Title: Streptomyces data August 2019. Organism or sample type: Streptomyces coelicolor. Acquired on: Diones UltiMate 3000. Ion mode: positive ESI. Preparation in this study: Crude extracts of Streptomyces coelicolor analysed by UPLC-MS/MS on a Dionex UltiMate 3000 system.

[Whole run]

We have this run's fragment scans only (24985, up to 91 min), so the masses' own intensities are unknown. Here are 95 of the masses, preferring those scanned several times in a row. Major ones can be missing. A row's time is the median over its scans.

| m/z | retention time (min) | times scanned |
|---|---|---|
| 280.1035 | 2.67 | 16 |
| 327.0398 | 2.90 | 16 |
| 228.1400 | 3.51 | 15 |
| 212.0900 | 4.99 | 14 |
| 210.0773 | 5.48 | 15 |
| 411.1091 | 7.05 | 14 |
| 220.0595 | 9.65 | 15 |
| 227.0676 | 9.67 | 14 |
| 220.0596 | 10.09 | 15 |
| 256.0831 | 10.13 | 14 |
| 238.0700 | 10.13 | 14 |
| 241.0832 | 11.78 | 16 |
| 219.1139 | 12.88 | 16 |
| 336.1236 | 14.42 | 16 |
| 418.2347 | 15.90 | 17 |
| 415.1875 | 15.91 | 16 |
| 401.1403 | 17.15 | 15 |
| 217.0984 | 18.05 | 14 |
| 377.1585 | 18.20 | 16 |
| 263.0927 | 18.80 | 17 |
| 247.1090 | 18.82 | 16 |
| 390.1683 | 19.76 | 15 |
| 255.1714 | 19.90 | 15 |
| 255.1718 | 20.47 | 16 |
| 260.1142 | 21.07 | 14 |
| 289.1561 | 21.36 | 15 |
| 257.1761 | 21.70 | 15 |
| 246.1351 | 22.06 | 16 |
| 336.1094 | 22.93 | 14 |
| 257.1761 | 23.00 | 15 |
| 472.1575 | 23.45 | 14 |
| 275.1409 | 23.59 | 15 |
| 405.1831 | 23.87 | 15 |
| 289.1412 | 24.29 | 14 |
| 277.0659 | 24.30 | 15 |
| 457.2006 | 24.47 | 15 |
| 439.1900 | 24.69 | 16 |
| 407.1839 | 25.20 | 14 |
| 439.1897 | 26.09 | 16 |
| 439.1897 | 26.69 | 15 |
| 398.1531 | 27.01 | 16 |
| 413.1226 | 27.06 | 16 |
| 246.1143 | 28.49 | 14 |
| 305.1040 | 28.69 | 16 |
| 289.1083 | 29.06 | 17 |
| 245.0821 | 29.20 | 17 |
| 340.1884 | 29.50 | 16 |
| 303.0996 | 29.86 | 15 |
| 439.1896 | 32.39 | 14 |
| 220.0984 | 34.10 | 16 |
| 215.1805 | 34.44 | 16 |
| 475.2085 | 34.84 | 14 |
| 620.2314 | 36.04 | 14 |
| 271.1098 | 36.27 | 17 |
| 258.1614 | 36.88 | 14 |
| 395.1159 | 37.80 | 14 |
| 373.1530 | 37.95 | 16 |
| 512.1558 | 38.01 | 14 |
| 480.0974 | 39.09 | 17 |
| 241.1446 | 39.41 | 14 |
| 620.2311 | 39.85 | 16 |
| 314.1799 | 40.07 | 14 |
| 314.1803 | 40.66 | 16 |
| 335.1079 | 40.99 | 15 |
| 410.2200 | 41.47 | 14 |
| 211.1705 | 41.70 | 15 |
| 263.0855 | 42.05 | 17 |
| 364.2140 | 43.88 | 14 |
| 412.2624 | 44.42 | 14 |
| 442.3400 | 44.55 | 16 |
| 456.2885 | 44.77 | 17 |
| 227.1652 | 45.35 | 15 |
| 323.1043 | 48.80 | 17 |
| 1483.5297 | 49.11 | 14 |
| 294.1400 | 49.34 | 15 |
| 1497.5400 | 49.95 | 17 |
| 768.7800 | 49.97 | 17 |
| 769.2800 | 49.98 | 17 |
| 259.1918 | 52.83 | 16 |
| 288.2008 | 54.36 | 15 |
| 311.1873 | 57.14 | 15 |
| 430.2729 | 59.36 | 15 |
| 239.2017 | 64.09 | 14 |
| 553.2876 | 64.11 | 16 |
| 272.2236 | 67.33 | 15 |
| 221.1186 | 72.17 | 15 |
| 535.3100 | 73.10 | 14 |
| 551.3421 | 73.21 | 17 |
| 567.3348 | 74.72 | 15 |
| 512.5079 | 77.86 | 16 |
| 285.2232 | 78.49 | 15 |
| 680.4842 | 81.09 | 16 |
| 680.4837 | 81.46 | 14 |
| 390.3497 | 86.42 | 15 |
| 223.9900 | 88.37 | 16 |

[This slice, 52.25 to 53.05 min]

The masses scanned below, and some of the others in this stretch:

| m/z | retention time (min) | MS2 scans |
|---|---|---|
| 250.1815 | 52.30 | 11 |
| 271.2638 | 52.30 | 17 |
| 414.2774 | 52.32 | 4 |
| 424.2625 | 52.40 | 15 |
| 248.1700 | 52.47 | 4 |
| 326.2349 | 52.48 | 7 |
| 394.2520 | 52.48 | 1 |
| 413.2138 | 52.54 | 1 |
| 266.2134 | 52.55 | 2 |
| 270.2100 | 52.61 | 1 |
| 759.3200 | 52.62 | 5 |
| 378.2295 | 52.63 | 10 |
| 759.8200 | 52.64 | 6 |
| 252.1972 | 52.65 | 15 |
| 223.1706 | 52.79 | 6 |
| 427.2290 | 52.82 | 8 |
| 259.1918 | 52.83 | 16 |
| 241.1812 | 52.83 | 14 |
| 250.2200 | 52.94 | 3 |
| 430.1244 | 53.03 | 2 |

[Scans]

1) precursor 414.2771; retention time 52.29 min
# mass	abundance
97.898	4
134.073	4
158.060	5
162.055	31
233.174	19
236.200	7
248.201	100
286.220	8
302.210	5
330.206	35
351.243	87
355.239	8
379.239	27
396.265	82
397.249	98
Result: The ion is C24H36N3O3+.
Annotated peaks:
158.060 C10H8NO+
162.055 C9H8NO2+
236.200 C15H26NO+
248.201 C16H26NO+
330.206 C20H28NO3+
351.243 C23H31N2O+
355.239 C22H31N2O2+
379.239 C24H31N2O2+
396.265 C24H34N3O2+
397.249 C24H33N2O3+

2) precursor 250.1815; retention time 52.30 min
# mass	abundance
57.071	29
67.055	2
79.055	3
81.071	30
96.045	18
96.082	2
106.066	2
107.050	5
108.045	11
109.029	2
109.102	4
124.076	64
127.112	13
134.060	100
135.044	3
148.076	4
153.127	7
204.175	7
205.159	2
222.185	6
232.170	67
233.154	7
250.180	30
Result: Ion C15H24NO2+, likely [M+H]+ of C15H23NO2; structure open.
Annotated peaks:
57.071 C4H9+
81.071 C6H9+
96.045 C5H6NO+
107.050 C7H7O+
108.045 C6H6NO+
124.076 C7H10NO+
127.112 C8H15O+
134.060 C8H8NO+
148.076 C9H10NO+
153.127 C10H17O+
204.175 C14H22N+
222.185 C14H24NO+
232.170 C15H22NO+
233.154 C15H21O2+
250.180 precursor

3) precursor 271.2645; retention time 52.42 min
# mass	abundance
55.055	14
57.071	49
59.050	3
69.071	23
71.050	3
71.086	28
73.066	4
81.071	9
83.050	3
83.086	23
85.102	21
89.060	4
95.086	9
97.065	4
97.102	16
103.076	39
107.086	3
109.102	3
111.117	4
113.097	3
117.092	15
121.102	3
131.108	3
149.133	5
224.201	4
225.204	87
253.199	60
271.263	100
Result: Ion C17H35O2+, likely [M+H]+ of C17H34O2; structure open.
Annotated peaks:
55.055 C4H7+
57.071 C4H9+
69.071 C5H9+
71.086 C5H11+
73.066 C4H9O+
81.071 C6H9+
83.086 C6H11+
85.102 C6H13+
95.086 C7H11+
97.065 C6H9O+
97.102 C7H13+
103.076 C5H11O2+
111.117 C8H15+
117.092 C6H13O2+
149.133 C11H17+
271.263 precursor

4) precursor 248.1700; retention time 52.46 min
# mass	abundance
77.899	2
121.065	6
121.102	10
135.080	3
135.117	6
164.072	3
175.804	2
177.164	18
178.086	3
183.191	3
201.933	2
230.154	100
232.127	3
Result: Unknown.

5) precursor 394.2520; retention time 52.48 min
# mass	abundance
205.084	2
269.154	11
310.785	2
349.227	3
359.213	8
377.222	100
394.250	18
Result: Ranked ion formulas (unconfirmed): C24H32N3O2+ 0.88. Top candidate: [M+H]+ of C24H31N3O2. Under C24H32N3O2+: fragment formulas: 377.222 C24H29N2O2+, 359.213 C24H27N2O+, 269.154 C18H21O2+.

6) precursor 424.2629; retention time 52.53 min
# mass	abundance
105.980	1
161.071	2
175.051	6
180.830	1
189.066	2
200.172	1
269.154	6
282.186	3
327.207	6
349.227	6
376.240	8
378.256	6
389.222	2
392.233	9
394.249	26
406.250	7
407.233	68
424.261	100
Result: The ion is C25H34N3O3+.
Annotated peaks:
175.051 C9H7N2O2+
269.154 C18H21O2+
327.207 C20H27N2O2+
349.227 C23H29N2O+
376.240 C24H30N3O+
378.256 C24H32N3O+
392.233 C24H30N3O2+
394.249 C24H32N3O2+
406.250 C25H32N3O2+
407.233 C25H31N2O3+
424.261 precursor

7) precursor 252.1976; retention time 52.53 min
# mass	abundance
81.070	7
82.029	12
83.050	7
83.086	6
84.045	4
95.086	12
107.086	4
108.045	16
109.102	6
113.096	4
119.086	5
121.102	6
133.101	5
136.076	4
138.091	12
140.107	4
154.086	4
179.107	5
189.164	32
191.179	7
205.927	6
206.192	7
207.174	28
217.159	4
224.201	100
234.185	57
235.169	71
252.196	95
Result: The ion is C15H26NO2+.
Annotated peaks:
81.070 C6H9+
82.029 C4H4NO+
83.050 C5H7O+
83.086 C6H11+
84.045 C4H6NO+
95.086 C7H11+
107.086 C8H11+
108.045 C6H6NO+
109.102 C8H13+
113.096 C7H13O+
119.086 C9H11+
121.102 C9H13+
133.101 C10H13+
136.076 C8H10NO+
138.091 C8H12NO+
140.107 C8H14NO+
154.086 C8H12NO2+
179.107 C11H15O2+
189.164 C14H21+
191.179 C14H23+
206.192 C14H24N+
207.174 C14H23O+
217.159 C15H21O+
224.201 C14H26NO+
234.185 C15H24NO+
235.169 C15H23O2+
252.196 precursor

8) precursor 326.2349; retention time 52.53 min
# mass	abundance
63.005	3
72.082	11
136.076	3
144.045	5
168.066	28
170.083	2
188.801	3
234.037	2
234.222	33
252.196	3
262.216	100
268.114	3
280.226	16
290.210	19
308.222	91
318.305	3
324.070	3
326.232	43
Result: Ion C18H32NO4+, likely [M+H]+ of C18H31NO4; structure open.
Annotated peaks:
72.082 C4H10N+
144.045 C9H6NO+
168.066 C8H10NO3+
234.222 C16H28N+
262.216 C17H28NO+
308.222 C18H30NO3+
326.232 precursor

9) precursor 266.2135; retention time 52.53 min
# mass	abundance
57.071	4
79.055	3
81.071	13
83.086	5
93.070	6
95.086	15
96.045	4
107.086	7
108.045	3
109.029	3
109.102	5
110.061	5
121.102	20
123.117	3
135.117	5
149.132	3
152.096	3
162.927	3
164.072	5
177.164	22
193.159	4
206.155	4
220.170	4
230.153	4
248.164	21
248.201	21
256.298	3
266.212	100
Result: The ion is C16H28NO2+.
Annotated peaks:
57.071 C4H9+
79.055 C6H7+
81.071 C6H9+
83.086 C6H11+
93.070 C7H9+
95.086 C7H11+
96.045 C5H6NO+
107.086 C8H11+
108.045 C6H6NO+
109.029 C6H5O2+
109.102 C8H13+
110.061 C6H8NO+
121.102 C9H13+
123.117 C9H15+
135.117 C10H15+
177.164 C13H21+
193.159 C13H21O+
206.155 C13H20NO+
220.170 C14H22NO+
248.201 C16H26NO+
266.212 precursor

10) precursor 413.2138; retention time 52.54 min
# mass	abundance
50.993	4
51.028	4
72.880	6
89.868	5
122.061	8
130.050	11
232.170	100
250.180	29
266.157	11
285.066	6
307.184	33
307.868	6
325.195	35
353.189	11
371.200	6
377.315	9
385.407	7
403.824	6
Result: Small ions: 130.050 C5H8NO3+, 122.061 C7H8NO+.

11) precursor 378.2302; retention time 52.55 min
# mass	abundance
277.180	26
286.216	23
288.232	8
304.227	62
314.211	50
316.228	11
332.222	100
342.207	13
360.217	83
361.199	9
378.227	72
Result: Ion C21H32NO5+, likely [M+H]+ of C21H31NO5; structure open.
Annotated peaks:
277.180 C17H25O3+
286.216 C19H28NO+
288.232 C19H30NO+
304.227 C19H30NO2+
314.211 C20H28NO2+
316.228 C20H30NO2+
332.222 C20H30NO3+
342.207 C21H28NO3+
360.217 C21H30NO4+
378.227 precursor

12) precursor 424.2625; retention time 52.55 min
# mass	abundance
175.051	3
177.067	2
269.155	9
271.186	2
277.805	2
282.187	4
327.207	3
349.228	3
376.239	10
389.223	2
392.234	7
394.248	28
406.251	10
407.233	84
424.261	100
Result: The ion is C25H34N3O3+.
Annotated peaks:
175.051 C9H7N2O2+
269.155 C18H21O2+
282.187 C19H24NO+
327.207 C20H27N2O2+
376.239 C24H30N3O+
392.234 C24H30N3O2+
394.248 C24H32N3O2+
406.251 C25H32N3O2+
407.233 C25H31N2O3+
424.261 precursor

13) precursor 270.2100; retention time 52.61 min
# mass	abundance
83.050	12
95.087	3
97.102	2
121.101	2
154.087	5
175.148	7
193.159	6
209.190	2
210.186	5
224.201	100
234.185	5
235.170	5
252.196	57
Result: Ion C15H28NO3+, likely [M+H]+ of C15H27NO3; structure open.
Annotated peaks:
83.050 C5H7O+
154.087 C8H12NO2+
175.148 C13H19+
193.159 C13H21O+
210.186 C13H24NO+
224.201 C14H26NO+
234.185 C15H24NO+
235.170 C15H23O2+
252.196 C15H26NO2+

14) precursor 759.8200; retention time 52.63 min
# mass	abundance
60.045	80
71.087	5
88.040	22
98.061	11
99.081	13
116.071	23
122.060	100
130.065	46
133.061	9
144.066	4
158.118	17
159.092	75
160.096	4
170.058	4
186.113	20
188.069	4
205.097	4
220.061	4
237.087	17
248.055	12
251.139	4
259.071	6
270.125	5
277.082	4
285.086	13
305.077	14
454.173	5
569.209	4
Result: Small ions: 159.092 C10H11N2+, 130.065 C9H8N+, 116.071 C5H10NO2+, 99.081 C6H11O+, 98.061 C5H8NO+, 88.040 C3H6NO2+, 60.045 C2H6NO+.

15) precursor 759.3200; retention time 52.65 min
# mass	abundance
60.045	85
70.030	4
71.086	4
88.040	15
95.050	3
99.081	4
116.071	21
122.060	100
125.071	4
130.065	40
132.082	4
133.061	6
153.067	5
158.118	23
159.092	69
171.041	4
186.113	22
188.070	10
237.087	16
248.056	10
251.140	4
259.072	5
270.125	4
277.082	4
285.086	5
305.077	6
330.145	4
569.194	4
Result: Small ions: 159.092 C10H11N2+, 130.065 C9H8N+, 116.071 C5H10NO2+, 88.040 C3H6NO2+, 60.045 C2H6NO+.

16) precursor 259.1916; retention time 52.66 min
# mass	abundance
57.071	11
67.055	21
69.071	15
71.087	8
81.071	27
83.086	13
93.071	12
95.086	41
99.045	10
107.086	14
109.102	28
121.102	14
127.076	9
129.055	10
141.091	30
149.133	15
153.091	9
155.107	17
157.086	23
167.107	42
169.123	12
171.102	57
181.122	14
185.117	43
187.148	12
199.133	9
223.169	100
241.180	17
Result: Ion C14H27O4+, likely [M+H]+ of C14H26O4; structure open.
Annotated peaks:
57.071 C4H9+
67.055 C5H7+
69.071 C5H9+
71.087 C5H11+
81.071 C6H9+
83.086 C6H11+
93.071 C7H9+
95.086 C7H11+
99.045 C5H7O2+
107.086 C8H11+
109.102 C8H13+
121.102 C9H13+
127.076 C7H11O2+
129.055 C6H9O3+
141.091 C8H13O2+
149.133 C11H17+
155.107 C9H15O2+
157.086 C8H13O3+
169.123 C10H17O2+
171.102 C9H15O3+
181.122 C11H17O2+
185.117 C10H17O3+
187.148 C14H19+
199.133 C11H19O3+
223.169 C14H23O2+
241.180 C14H25O3+

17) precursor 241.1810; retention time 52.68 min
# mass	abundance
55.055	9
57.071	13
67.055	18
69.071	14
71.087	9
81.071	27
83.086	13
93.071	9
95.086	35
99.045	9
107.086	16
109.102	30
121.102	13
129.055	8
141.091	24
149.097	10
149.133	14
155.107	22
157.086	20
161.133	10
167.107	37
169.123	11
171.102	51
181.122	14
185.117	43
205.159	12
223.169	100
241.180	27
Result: Comes out with scan 16, and the two masses fit one molecule, C14H26O4, as [M+H]+ there and [M+H-H2O]+ here. So this ion is probably C14H25O3+.
Annotated peaks:
55.055 C4H7+
67.055 C5H7+
69.071 C5H9+
71.087 C5H11+
81.071 C6H9+
83.086 C6H11+
93.071 C7H9+
95.086 C7H11+
99.045 C5H7O2+
107.086 C8H11+
109.102 C8H13+
121.102 C9H13+
129.055 C6H9O3+
141.091 C8H13O2+
149.133 C11H17+
155.107 C9H15O2+
157.086 C8H13O3+
161.133 C12H17+
167.107 C10H15O2+
169.123 C10H17O2+
171.102 C9H15O3+
181.122 C11H17O2+
185.117 C10H17O3+
205.159 C14H21O+
223.169 C14H23O2+
241.180 precursor

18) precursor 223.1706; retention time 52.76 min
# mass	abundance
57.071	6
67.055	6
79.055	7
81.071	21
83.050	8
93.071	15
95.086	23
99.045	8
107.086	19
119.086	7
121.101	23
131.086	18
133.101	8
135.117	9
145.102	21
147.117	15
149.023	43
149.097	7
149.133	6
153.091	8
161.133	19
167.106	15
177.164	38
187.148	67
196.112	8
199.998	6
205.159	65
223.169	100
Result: Comes out with scan 16, and together they fit one molecule, C14H26O4, as [M+H]+ there and [M+H-2H2O]+ here. So this ion is probably C14H23O2+.
Annotated peaks:
57.071 C4H9+
67.055 C5H7+
79.055 C6H7+
81.071 C6H9+
83.050 C5H7O+
93.071 C7H9+
95.086 C7H11+
99.045 C5H7O2+
107.086 C8H11+
119.086 C9H11+
121.101 C9H13+
133.101 C10H13+
135.117 C10H15+
145.102 C11H13+
147.117 C11H15+
149.097 C10H13O+
149.133 C11H17+
153.091 C9H13O2+
161.133 C12H17+
167.106 C10H15O2+
177.164 C13H21+
187.148 C14H19+
205.159 C14H21O+
223.169 precursor

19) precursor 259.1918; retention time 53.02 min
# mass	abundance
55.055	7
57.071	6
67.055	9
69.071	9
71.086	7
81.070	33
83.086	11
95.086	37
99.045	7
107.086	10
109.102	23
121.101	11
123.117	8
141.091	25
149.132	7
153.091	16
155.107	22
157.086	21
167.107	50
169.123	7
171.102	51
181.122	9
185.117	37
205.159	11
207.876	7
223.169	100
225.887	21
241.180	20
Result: Ion C14H27O4+, likely [M+H]+ of C14H26O4; structure open.
Annotated peaks:
55.055 C4H7+
57.071 C4H9+
67.055 C5H7+
69.071 C5H9+
71.086 C5H11+
81.070 C6H9+
83.086 C6H11+
95.086 C7H11+
99.045 C5H7O2+
107.086 C8H11+
109.102 C8H13+
121.101 C9H13+
123.117 C9H15+
141.091 C8H13O2+
155.107 C9H15O2+
157.086 C8H13O3+
169.123 C10H17O2+
171.102 C9H15O3+
181.122 C11H17O2+
185.117 C10H17O3+
205.159 C14H21O+
223.169 C14H23O2+
241.180 C14H25O3+

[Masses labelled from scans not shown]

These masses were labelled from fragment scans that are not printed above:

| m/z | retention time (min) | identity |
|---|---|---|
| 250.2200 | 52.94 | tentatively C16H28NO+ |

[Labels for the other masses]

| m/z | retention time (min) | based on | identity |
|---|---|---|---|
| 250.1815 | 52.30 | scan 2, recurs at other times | probably C15H23NO2 [M+H]+ (perhaps background, or a peak's tail) |
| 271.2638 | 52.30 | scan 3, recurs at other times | probably C17H34O2 [M+H]+ (perhaps background, or a peak's tail) |
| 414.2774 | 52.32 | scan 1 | C24H36N3O3+ |
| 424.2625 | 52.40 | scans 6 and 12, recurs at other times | C25H34N3O3+ (perhaps background, or a peak's tail) |
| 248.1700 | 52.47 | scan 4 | unlabelled |
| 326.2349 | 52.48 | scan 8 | probably C18H31NO4 [M+H]+ |
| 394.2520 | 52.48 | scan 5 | unlabelled |
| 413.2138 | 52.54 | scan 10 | unlabelled |
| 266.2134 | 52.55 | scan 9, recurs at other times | C16H28NO2+ (perhaps background, or a peak's tail) |
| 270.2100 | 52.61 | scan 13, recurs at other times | probably C15H27NO3 [M+H]+ (perhaps background, or a peak's tail) |
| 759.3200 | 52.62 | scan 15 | unlabelled |
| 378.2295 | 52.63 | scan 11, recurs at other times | probably C21H31NO5 [M+H]+ (perhaps background, or a peak's tail) |
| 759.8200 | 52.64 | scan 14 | unlabelled |
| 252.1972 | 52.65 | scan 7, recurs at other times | C15H26NO2+ (perhaps background, or a peak's tail) |
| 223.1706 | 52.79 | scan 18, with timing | probably [M+H-2H2O]+ of the molecule that gives 259.1918 (C14H26O4) |
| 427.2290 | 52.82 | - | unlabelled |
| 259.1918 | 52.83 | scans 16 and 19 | probably C14H26O4 [M+H]+ |
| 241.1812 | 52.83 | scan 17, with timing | probably [M+H-H2O]+ of the molecule that gives 259.1918 (C14H26O4) |
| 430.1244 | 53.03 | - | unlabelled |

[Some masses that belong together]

- At 52.83 min, 3 masses probably come from one molecule, C14H26O4: 259.1918 [M+H]+, 241.1812 [M+H-H2O]+ and 223.1706 [M+H-2H2O]+.